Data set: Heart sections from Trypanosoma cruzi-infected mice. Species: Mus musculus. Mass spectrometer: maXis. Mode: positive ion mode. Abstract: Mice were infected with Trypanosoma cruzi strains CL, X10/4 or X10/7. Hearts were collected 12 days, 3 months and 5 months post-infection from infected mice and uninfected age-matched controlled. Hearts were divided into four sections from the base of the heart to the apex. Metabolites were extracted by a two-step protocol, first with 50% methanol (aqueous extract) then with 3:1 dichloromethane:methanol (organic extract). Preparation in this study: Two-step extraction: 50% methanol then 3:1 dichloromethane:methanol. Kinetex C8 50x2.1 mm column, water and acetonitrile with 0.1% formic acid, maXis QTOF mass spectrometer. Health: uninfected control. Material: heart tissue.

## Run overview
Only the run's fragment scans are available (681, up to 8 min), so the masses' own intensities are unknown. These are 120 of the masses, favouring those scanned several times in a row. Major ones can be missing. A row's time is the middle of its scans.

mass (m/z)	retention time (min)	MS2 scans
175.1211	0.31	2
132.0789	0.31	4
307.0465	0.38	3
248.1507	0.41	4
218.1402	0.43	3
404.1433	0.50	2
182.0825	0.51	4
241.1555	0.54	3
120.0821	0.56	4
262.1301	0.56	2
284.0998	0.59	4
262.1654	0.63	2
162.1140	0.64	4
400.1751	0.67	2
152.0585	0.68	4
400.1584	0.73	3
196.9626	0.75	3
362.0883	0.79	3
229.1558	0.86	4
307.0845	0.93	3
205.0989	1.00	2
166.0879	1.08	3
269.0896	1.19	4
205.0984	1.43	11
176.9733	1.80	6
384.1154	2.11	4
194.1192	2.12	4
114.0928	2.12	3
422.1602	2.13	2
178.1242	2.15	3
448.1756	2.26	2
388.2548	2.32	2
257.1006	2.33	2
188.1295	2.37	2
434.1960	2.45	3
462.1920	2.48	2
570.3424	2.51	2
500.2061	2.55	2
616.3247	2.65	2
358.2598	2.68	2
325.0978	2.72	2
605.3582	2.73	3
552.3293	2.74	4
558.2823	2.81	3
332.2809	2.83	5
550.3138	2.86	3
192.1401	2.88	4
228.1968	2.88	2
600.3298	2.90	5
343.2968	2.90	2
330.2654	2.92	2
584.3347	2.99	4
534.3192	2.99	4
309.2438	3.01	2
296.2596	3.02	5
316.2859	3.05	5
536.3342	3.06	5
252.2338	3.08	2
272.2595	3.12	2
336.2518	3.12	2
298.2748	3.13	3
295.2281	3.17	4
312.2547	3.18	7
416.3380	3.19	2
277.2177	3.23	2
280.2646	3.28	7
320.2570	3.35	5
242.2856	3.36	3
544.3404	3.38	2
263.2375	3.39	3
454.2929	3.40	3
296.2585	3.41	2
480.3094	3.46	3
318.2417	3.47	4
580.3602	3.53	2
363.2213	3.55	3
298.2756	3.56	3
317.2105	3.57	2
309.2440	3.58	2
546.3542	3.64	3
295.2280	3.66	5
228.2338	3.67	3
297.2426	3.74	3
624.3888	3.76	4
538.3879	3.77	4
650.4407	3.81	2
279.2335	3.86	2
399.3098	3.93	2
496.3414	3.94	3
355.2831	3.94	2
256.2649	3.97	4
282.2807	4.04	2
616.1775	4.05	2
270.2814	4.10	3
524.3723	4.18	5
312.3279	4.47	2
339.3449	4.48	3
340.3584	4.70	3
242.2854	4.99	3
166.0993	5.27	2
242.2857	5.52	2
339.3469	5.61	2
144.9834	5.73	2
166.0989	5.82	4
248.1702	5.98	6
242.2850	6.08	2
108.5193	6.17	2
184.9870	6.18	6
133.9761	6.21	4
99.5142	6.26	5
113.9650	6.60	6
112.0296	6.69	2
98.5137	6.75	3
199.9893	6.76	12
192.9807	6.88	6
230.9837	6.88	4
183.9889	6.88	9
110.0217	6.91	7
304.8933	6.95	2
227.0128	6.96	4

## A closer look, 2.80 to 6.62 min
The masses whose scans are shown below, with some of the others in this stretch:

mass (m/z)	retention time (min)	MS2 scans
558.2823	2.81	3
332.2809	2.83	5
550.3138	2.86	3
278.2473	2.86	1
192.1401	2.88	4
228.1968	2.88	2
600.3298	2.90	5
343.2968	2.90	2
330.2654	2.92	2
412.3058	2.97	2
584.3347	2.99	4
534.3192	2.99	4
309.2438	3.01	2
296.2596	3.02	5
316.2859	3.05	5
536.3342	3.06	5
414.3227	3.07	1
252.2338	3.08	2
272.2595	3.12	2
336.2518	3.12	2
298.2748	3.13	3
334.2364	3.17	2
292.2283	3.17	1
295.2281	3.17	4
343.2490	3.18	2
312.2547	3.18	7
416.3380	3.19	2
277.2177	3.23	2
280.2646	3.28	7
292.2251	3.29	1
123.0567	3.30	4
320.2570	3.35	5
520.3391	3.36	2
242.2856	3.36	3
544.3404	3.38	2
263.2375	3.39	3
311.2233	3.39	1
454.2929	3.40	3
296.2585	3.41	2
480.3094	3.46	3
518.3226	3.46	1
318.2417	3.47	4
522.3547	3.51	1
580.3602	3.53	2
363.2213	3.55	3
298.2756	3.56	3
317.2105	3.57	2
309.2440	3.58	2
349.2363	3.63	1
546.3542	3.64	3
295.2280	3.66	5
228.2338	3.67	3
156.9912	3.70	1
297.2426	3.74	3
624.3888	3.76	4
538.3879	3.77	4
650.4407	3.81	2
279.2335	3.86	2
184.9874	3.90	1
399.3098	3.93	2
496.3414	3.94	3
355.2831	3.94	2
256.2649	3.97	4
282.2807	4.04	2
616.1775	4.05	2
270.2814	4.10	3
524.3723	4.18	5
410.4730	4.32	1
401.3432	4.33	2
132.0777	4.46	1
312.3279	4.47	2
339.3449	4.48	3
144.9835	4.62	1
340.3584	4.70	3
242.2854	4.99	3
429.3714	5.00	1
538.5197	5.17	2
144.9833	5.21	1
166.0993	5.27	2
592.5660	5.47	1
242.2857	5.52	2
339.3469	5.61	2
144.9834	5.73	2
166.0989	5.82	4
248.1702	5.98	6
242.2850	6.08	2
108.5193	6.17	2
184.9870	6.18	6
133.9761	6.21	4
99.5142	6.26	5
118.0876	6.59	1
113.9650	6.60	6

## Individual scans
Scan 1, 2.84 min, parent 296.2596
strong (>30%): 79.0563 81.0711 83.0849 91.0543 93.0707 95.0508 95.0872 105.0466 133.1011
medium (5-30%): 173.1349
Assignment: The ion is C18H34NO2+. (p = 0.98).
Assigned peaks:
- 79.0563: C6H7+
- 81.0711: C6H9+
- 83.0849: C6H11+
- 91.0543: C7H7+
- 93.0707: C7H9+
- 95.0508: C6H7O+
- 95.0872: C7H11+
- 133.1011: C10H13+

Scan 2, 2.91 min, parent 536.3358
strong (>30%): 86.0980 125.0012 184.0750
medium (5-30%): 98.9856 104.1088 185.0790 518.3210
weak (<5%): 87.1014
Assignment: C26H51NO8P+; most likely C26H50NO8P as [M+H]+. No structure assigned. (p = 0.99). Class: Glycerophospholipids.
Assigned peaks:
- 86.0980: C5H12N+
- 98.9856: H4O4P+
- 104.1088: C5H14NO+
- 125.0012: C2H6O4P+
- 184.0750: C5H15NO4P+

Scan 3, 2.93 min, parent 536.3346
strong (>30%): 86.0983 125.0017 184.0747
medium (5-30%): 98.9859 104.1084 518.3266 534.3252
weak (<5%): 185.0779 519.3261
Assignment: C26H51NO8P+; most likely C26H50NO8P as [M+H]+. No structure assigned. (p = 0.99). Class: Glycerophospholipids.
Assigned peaks:
- 86.0983: C5H12N+
- 98.9859: H4O4P+
- 104.1084: C5H14NO+
- 125.0017: C2H6O4P+
- 184.0747: C5H15NO4P+
- 518.3266: C26H49NO7P+ (loss of H2O)

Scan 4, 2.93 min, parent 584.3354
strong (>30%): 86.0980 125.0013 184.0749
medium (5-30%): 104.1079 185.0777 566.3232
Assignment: A weak lead: LPC 22:6;O, C30H50NO8P, [M+H]+. (p = 0.57).
Assigned peaks:
- 86.0980: C5H12N+
- 104.1079: C5H14NO+
- 125.0013: C2H6O4P+
- 184.0749: C5H15NO4P+

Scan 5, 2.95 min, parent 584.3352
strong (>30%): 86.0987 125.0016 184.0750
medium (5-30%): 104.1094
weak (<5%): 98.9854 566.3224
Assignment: A weak lead: LPC 22:6;O, C30H50NO8P, [M+H]+. (p = 0.58).
Assigned peaks:
- 86.0987: C5H12N+
- 98.9854: H4O4P+
- 104.1094: C5H14NO+
- 125.0016: C2H6O4P+
- 184.0750: C5H15NO4P+

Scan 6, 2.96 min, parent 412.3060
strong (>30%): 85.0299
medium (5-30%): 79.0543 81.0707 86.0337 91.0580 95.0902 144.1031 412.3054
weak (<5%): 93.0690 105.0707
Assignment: acylcarnitine; CAR 16:2;O; C23H41NO5; [M+H]+. Only the carbons, unsaturation and extra oxygens of the chain are known.
Assigned peaks:
- 79.0543: C6H7+
- 81.0707: C6H9+
- 85.0299: C4H5O2+
- 93.0690: C7H9+
- 105.0707: C8H9+
- 144.1031: C7H14NO2+
- 412.3054: C23H42NO5+ (precursor)

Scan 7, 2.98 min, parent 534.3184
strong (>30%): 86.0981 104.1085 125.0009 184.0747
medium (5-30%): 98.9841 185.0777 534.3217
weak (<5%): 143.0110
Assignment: Likely the lipid PC 18:2 (C26H48NO8P, [M+H]+). (p = 0.70).
Assigned peaks:
- 86.0981: C5H12N+
- 98.9841: H4O4P+
- 104.1085: C5H14NO+
- 125.0009: C2H6O4P+
- 143.0110: C2H8O5P+
- 184.0747: C5H15NO4P+
- 534.3217: C26H49NO8P+ (precursor)

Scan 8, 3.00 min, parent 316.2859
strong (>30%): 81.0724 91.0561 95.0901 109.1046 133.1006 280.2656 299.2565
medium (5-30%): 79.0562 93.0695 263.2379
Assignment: Ion formula probably C18H38NO3+. (p = 0.84).
Assigned peaks:
- 79.0562: C6H7+
- 81.0724: C6H9+
- 91.0561: C7H7+
- 93.0695: C7H9+
- 263.2379: C18H31O+ (loss of 2 H2O + NH3)
- 280.2656: C18H34NO+ (loss of 2 H2O)

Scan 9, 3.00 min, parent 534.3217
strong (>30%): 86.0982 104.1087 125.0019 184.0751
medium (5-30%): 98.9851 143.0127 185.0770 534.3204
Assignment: A weak lead: PC 18:2, C26H48NO8P, [M+H]+. (p = 0.70).
Assigned peaks:
- 86.0982: C5H12N+
- 98.9851: H4O4P+
- 104.1087: C5H14NO+
- 125.0019: C2H6O4P+
- 184.0751: C5H15NO4P+
- 534.3204: C26H49NO8P+ (precursor)

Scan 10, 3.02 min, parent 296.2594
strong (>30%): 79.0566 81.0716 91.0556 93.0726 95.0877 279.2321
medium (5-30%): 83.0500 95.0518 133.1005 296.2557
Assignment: The ion is C18H34NO2+. (p = 0.99).
Assigned peaks:
- 79.0566: C6H7+
- 81.0716: C6H9+
- 83.0500: C5H7O+
- 91.0556: C7H7+
- 93.0726: C7H9+
- 95.0518: C6H7O+
- 95.0877: C7H11+
- 279.2321: C18H31O2+ (loss of NH3)

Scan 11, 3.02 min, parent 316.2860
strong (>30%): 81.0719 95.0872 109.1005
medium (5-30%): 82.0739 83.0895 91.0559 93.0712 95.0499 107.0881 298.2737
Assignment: Ion formula probably C18H38NO3+. (p = 0.66).
Assigned peaks:
- 81.0719: C6H9+
- 91.0559: C7H7+
- 93.0712: C7H9+
- 95.0499: C6H7O+
- 95.0872: C7H11+
- 107.0881: C8H11+
- 109.1005: C8H13+
- 298.2737: C18H36NO2+ (loss of H2O)

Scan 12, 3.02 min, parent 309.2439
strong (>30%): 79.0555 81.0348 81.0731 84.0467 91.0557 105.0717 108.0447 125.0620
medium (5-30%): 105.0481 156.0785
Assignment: The ion is C19H33O3+. This scan alone may not settle the call. Some main peaks are unassigned, so the spectrum may be mixed.

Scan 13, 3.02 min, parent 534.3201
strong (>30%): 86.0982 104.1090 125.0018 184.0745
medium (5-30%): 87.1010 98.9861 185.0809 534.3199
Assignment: A weak lead: PC 18:2, C26H48NO8P, [M+H]+. (p = 0.69).
Assigned peaks:
- 86.0982: C5H12N+
- 98.9861: H4O4P+
- 104.1090: C5H14NO+
- 125.0018: C2H6O4P+
- 184.0745: C5H15NO4P+
- 534.3199: C26H49NO8P+ (precursor)

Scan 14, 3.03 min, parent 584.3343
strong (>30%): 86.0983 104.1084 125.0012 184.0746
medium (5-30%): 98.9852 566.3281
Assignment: A weak lead: LPC 22:6;O, C30H50NO8P, [M+H]+. (p = 0.58).
Assigned peaks:
- 86.0983: C5H12N+
- 98.9852: H4O4P+
- 104.1084: C5H14NO+
- 125.0012: C2H6O4P+
- 184.0746: C5H15NO4P+
- 566.3281: C30H49NO7P+ (loss of H2O)

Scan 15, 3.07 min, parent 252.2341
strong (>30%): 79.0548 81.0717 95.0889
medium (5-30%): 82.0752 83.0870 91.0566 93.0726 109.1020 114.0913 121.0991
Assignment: Ion formula probably C16H30NO+. This scan alone may not settle the call. (p = 0.90).
Assigned peaks:
- 79.0548: C6H7+
- 81.0717: C6H9+
- 83.0870: C6H11+
- 91.0566: C7H7+
- 93.0726: C7H9+
- 109.1020: C8H13+
- 114.0913: C6H12NO+

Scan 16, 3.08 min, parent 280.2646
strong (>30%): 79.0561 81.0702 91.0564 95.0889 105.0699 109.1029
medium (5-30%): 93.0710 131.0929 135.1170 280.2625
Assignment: Ion formula probably C18H34NO+. (p = 0.89).
Assigned peaks:
- 79.0561: C6H7+
- 81.0702: C6H9+
- 91.0564: C7H7+
- 93.0710: C7H9+
- 105.0699: C8H9+
- 109.1029: C8H13+
- 135.1170: C10H15+

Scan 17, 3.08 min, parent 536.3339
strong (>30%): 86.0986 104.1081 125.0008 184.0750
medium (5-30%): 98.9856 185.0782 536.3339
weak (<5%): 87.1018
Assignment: C26H51NO8P+; most likely C26H50NO8P as [M+H]+. No structure assigned. (p = 0.99). Class: Glycerophospholipids.
Assigned peaks:
- 86.0986: C5H12N+
- 98.9856: H4O4P+
- 104.1081: C5H14NO+
- 125.0008: C2H6O4P+
- 184.0750: C5H15NO4P+

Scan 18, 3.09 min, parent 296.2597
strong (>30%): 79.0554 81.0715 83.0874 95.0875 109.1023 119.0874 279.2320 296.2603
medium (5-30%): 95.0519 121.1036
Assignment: The ion is C18H34NO2+. (p = 0.99).
Assigned peaks:
- 79.0554: C6H7+
- 81.0715: C6H9+
- 83.0874: C6H11+
- 95.0519: C6H7O+
- 95.0875: C7H11+
- 109.1023: C8H13+
- 119.0874: C9H11+
- 121.1036: C9H13+
- 279.2320: C18H31O2+ (loss of NH3)
- 296.2603: C18H34NO2+ (precursor)

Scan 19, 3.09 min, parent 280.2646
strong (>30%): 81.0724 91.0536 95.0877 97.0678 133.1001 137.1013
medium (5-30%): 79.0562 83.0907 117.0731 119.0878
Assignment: Ion formula probably C18H34NO+.

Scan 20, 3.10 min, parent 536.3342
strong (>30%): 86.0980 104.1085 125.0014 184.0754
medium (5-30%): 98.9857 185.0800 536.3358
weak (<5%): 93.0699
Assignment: C26H51NO8P+; most likely C26H50NO8P as [M+H]+. No structure assigned. (p = 0.98). Class: Glycerophospholipids.
Assigned peaks:
- 86.0980: C5H12N+
- 93.0699: C7H9+
- 98.9857: H4O4P+
- 104.1085: C5H14NO+
- 125.0014: C2H6O4P+
- 184.0754: C5H15NO4P+
- 536.3358: C26H51NO8P+ (precursor)

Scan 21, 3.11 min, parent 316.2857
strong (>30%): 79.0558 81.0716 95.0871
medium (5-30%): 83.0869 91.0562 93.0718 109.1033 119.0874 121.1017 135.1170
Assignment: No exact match. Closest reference: MG 18:2 ([M+NH4]+ 372.3108), shifted by -56.0262 (-C3H4O). Formula C18H34O3, [M+NH4]+. The scaffold is a hypothesis.
Assigned peaks:
- 79.0558: C6H7+
- 81.0716: C6H9+
- 83.0869: C6H11+
- 91.0562: C7H7+
- 93.0718: C7H9+
- 95.0871: C7H11+
- 109.1033: C8H13+
- 119.0874: C9H11+
- 121.1017: C9H13+
- 135.1170: C10H15+

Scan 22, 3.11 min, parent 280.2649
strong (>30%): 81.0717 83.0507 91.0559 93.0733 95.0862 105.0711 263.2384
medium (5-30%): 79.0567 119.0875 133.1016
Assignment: Ion formula probably C18H34NO+. (p = 0.84).
Assigned peaks:
- 79.0567: C6H7+
- 81.0717: C6H9+
- 83.0507: C5H7O+
- 91.0559: C7H7+
- 95.0862: C7H11+
- 105.0711: C8H9+
- 119.0875: C9H11+
- 133.1016: C10H13+
- 263.2384: C18H31O+ (loss of NH3)

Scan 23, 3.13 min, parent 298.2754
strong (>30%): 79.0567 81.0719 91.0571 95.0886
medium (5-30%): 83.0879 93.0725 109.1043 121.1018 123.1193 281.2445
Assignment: The ion is C18H36NO2+. (p = 1.00).
Assigned peaks:
- 79.0567: C6H7+
- 81.0719: C6H9+
- 83.0879: C6H11+
- 91.0571: C7H7+
- 93.0725: C7H9+
- 121.1018: C9H13+
- 123.1193: C9H15+

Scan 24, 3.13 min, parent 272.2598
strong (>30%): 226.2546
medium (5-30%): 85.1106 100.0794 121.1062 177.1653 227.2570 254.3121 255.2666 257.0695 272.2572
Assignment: C16H34NO2+; most likely C16H33NO2 as [M+H]+. No structure assigned. (p = 0.79).
Assigned peaks:
- 177.1653: C13H21+
- 226.2546: C15H32N+ (loss of CH2O2)

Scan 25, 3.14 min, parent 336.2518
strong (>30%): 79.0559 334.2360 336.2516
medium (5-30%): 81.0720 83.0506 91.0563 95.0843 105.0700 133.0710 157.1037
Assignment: By mass alone: 81.0720 C6H9+, 79.0559 C6H7+.

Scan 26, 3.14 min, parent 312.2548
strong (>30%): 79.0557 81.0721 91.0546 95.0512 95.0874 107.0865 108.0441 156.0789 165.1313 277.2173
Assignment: Ion formula probably C18H34NO3+. This scan alone may not settle the call. (p = 0.89).
Assigned peaks:
- 79.0557: C6H7+
- 81.0721: C6H9+
- 91.0546: C7H7+
- 95.0512: C6H7O+
- 95.0874: C7H11+
- 107.0865: C8H11+
- 108.0441: C6H6NO+
- 277.2173: C18H29O2+ (loss of H2O + NH3)

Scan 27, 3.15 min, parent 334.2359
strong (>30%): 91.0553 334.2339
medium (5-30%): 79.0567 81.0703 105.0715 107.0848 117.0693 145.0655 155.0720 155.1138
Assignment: By mass alone: 79.0567 C6H7+.

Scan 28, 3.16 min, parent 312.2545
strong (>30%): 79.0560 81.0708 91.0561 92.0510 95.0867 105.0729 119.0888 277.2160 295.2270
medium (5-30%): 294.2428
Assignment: The ion is C18H34NO3+. (p = 1.00).
Assigned peaks:
- 79.0560: C6H7+
- 81.0708: C6H9+
- 91.0561: C7H7+
- 95.0867: C7H11+
- 105.0729: C8H9+
- 277.2160: C18H29O2+ (loss of H2O + NH3)
- 294.2428: C18H32NO2+ (loss of H2O)
- 295.2270: C18H31O3+ (loss of NH3)

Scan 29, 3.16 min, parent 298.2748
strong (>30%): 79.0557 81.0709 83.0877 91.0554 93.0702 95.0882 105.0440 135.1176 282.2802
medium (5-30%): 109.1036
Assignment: The ion is C18H36NO2+. (p = 1.00).
Assigned peaks:
- 79.0557: C6H7+
- 81.0709: C6H9+
- 83.0877: C6H11+
- 91.0554: C7H7+
- 93.0702: C7H9+
- 95.0882: C7H11+
- 109.1036: C8H13+
- 135.1176: C10H15+

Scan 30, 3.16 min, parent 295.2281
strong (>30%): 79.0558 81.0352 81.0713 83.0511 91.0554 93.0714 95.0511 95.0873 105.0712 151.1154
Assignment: Ion formula probably C18H31O3+. (p = 0.80).
Assigned peaks:
- 79.0558: C6H7+
- 81.0352: C5H5O+
- 81.0713: C6H9+
- 83.0511: C5H7O+
- 91.0554: C7H7+
- 93.0714: C7H9+
- 95.0511: C6H7O+
- 95.0873: C7H11+
- 105.0712: C8H9+

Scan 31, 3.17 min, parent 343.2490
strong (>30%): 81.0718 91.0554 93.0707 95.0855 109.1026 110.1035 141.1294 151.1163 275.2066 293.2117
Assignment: By mass alone: 81.0718 C6H9+.

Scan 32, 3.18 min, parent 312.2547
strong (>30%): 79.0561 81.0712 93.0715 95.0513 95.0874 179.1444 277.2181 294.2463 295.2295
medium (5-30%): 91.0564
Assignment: The ion is C18H34NO3+. (p = 1.00).
Assigned peaks:
- 79.0561: C6H7+
- 81.0712: C6H9+
- 91.0564: C7H7+
- 93.0715: C7H9+
- 95.0513: C6H7O+
- 95.0874: C7H11+
- 179.1444: C12H19O+
- 277.2181: C18H29O2+ (loss of H2O + NH3)
- 294.2463: C18H32NO2+ (loss of H2O)
- 295.2295: C18H31O3+ (loss of NH3)

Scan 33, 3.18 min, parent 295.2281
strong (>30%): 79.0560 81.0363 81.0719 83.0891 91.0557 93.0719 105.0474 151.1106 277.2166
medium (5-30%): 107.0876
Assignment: Ion formula probably C18H31O3+. (p = 0.80).
Assigned peaks:
- 79.0560: C6H7+
- 81.0719: C6H9+
- 91.0557: C7H7+
- 93.0719: C7H9+
- 107.0876: C8H11+
- 277.2166: C18H29O2+ (loss of H2O)

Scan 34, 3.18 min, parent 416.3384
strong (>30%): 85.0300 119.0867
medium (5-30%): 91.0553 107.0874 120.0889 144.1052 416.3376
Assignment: [M+H]+ of CAR 16:0;O, C23H45NO5 (rule-based lipid annotation).
Assigned peaks:
- 85.0300: C4H5O2+
- 91.0553: C7H7+
- 107.0874: C8H11+
- 119.0867: C9H11+
- 144.1052: C7H14NO2+
- 416.3376: C23H46NO5+ (precursor)

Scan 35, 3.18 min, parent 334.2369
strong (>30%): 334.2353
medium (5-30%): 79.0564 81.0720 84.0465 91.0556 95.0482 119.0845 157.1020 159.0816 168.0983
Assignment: The ion is C18H33NNaO3+. This ion alone may not settle the call.

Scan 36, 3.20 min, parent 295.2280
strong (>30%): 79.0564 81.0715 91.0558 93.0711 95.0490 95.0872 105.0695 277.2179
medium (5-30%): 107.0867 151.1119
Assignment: Ion formula probably C18H31O3+. (p = 0.80).
Assigned peaks:
- 79.0564: C6H7+
- 81.0715: C6H9+
- 91.0558: C7H7+
- 93.0711: C7H9+
- 95.0490: C6H7O+
- 95.0872: C7H11+
- 105.0695: C8H9+
- 107.0867: C8H11+
- 151.1119: C10H15O+
- 277.2179: C18H29O2+ (loss of H2O)

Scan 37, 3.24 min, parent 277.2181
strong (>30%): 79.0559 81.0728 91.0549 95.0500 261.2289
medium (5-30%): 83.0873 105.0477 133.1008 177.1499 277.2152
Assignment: The ion is C18H29O2+. Some main peaks are unassigned, so the spectrum may be mixed.

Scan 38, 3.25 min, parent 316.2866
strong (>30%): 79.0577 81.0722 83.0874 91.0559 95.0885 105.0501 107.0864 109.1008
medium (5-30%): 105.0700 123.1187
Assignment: The ion is C18H38NO3+. This scan alone may not settle the call. (p = 0.95).
Assigned peaks:
- 81.0722: C6H9+
- 83.0874: C6H11+
- 91.0559: C7H7+
- 105.0700: C8H9+
- 107.0864: C8H11+
- 109.1008: C8H13+
- 123.1187: C9H15+

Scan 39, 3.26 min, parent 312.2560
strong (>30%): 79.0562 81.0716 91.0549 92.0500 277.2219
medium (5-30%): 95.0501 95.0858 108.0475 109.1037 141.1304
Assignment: Ion formula probably C18H34NO3+. (p = 0.55).
Assigned peaks:
- 79.0562: C6H7+
- 81.0716: C6H9+
- 91.0549: C7H7+
- 92.0500: C6H6N+
- 95.0501: C6H7O+
- 95.0858: C7H11+
- 109.1037: C8H13+
- 141.1304: C9H17O+
- 277.2219: C18H29O2+ (loss of H2O + NH3)

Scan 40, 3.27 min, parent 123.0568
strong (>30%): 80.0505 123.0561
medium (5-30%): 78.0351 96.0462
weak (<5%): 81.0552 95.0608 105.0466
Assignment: Best structure, with high confidence: Nicotinamide, NC(=O)c1cccnc1 (C6H6N2O, [M+H]+). (p = 0.90).
Ranked candidates for C6H6N2O [M+H]+:
- 90% Nicotinamide, NC(=O)c1cccnc1
- 10% not listed
Assigned peaks:
- 78.0351: C5H4N+ (loss of CH3NO)
- 80.0505: C5H6N+ (loss of HNCO)
- 95.0608: C5H7N2+ (loss of CO)
- 96.0462: C5H6NO+ (loss of HCN)
- 105.0466: C6H5N2+ (loss of H2O)
- 123.0561: C6H7N2O+ (precursor)

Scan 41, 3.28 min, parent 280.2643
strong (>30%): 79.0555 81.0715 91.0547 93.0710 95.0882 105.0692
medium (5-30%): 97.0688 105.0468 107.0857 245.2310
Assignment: The ion is C18H34NO+. (p = 0.99).
Assigned peaks:
- 79.0555: C6H7+
- 81.0715: C6H9+
- 91.0547: C7H7+
- 93.0710: C7H9+
- 95.0882: C7H11+
- 105.0692: C8H9+
- 107.0857: C8H11+
- 245.2310: C18H29+ (loss of H2O + NH3)

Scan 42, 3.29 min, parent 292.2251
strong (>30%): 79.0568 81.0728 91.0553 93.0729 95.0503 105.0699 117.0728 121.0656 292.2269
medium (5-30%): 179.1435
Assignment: Ion formula probably C18H30NO2+. (p = 0.72).
Assigned peaks:
- 79.0568: C6H7+
- 91.0553: C7H7+
- 95.0503: C6H7O+
- 105.0699: C8H9+
- 117.0728: C9H9+
- 121.0656: C8H9O+
- 179.1435: C12H19O+
- 292.2269: C18H30NO2+ (precursor)

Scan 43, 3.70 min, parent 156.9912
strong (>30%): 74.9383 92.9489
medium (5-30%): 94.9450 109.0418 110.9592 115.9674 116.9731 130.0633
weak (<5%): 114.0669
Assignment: Reads as inorganic or metal-containing ion. (p = 0.80)

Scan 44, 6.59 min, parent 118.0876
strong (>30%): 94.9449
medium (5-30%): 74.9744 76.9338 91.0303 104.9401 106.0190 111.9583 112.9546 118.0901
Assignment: Ion formula probably C5H12NO2+. Some main peaks are unassigned, so the spectrum may be mixed.

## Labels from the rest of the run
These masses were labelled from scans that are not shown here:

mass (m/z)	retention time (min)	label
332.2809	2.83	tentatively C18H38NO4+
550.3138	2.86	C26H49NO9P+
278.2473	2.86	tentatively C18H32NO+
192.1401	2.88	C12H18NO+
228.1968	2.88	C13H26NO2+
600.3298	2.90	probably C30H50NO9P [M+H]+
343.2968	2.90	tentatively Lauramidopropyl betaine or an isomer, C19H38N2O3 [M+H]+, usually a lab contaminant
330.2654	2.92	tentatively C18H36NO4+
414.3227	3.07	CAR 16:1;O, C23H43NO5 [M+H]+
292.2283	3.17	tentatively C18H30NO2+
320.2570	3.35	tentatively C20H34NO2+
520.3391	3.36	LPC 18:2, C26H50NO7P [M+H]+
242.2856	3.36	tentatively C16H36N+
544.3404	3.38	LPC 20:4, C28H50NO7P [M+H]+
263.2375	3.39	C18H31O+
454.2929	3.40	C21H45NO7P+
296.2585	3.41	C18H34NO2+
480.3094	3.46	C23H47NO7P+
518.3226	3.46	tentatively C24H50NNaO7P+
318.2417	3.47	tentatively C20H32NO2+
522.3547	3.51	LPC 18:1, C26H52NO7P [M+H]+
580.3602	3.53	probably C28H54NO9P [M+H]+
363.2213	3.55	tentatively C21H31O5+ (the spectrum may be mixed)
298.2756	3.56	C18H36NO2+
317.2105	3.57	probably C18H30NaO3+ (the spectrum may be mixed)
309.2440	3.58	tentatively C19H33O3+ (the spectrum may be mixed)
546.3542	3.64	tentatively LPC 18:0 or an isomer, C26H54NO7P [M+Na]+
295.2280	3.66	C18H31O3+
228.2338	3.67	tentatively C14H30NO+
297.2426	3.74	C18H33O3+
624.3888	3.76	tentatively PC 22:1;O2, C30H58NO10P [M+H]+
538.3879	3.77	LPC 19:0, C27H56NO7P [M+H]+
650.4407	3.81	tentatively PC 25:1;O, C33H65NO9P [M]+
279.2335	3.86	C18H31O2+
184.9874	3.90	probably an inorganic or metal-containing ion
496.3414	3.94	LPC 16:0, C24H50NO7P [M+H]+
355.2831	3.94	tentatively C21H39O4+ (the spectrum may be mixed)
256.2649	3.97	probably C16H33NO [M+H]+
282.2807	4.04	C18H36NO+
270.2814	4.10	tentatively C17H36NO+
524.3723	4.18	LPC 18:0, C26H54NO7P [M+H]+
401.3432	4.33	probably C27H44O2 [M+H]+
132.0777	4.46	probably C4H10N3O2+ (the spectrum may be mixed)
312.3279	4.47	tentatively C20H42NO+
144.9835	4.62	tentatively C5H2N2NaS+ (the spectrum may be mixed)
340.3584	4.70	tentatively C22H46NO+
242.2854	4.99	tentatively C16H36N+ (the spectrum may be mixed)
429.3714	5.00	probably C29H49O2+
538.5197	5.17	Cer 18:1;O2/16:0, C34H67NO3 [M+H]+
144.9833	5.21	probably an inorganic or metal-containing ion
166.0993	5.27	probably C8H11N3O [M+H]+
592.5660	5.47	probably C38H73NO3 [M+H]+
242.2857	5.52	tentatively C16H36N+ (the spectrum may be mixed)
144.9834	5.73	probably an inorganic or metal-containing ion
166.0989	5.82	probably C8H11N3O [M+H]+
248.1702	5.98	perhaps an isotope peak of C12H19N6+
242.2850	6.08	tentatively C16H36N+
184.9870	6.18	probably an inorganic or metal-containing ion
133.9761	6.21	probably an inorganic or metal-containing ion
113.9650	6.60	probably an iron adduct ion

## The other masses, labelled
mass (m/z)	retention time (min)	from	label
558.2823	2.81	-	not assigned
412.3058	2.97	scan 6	CAR 16:2;O, C23H41NO5 [M+H]+
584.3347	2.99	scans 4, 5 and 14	tentatively LPC 22:6;O, C30H50NO8P [M+H]+
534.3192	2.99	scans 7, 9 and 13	likely PC 18:2, C26H48NO8P [M+H]+
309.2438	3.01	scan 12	probably C19H33O3+ (the spectrum may be mixed)
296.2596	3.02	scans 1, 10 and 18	C18H34NO2+
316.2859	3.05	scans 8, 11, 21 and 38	probably C18H34O3 [M+NH4]+
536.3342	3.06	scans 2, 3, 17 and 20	probably C26H50NO8P [M+H]+
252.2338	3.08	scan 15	tentatively C16H30NO+
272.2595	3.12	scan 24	probably C16H33NO2 [M+H]+
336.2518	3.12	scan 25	not assigned
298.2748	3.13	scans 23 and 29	C18H36NO2+
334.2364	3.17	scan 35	probably C18H33NNaO3+
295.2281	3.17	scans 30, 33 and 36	tentatively C18H31O3+
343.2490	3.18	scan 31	not assigned
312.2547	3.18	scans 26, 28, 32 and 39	tentatively C18H34NO3+
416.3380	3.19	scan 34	CAR 16:0;O, C23H45NO5 [M+H]+
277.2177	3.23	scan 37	probably C18H29O2+ (the spectrum may be mixed)
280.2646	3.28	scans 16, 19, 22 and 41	tentatively C18H34NO+
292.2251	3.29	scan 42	tentatively C18H30NO2+
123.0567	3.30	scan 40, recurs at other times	Nicotinamide, C6H6N2O [M+H]+ (perhaps background, or a peak's tail)
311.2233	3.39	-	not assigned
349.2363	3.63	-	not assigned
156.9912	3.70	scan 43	probably an inorganic or metal-containing ion
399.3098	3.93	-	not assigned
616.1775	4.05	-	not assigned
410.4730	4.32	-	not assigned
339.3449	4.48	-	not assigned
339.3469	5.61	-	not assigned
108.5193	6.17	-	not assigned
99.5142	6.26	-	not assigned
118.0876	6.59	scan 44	tentatively C5H12NO2+ (the spectrum may be mixed)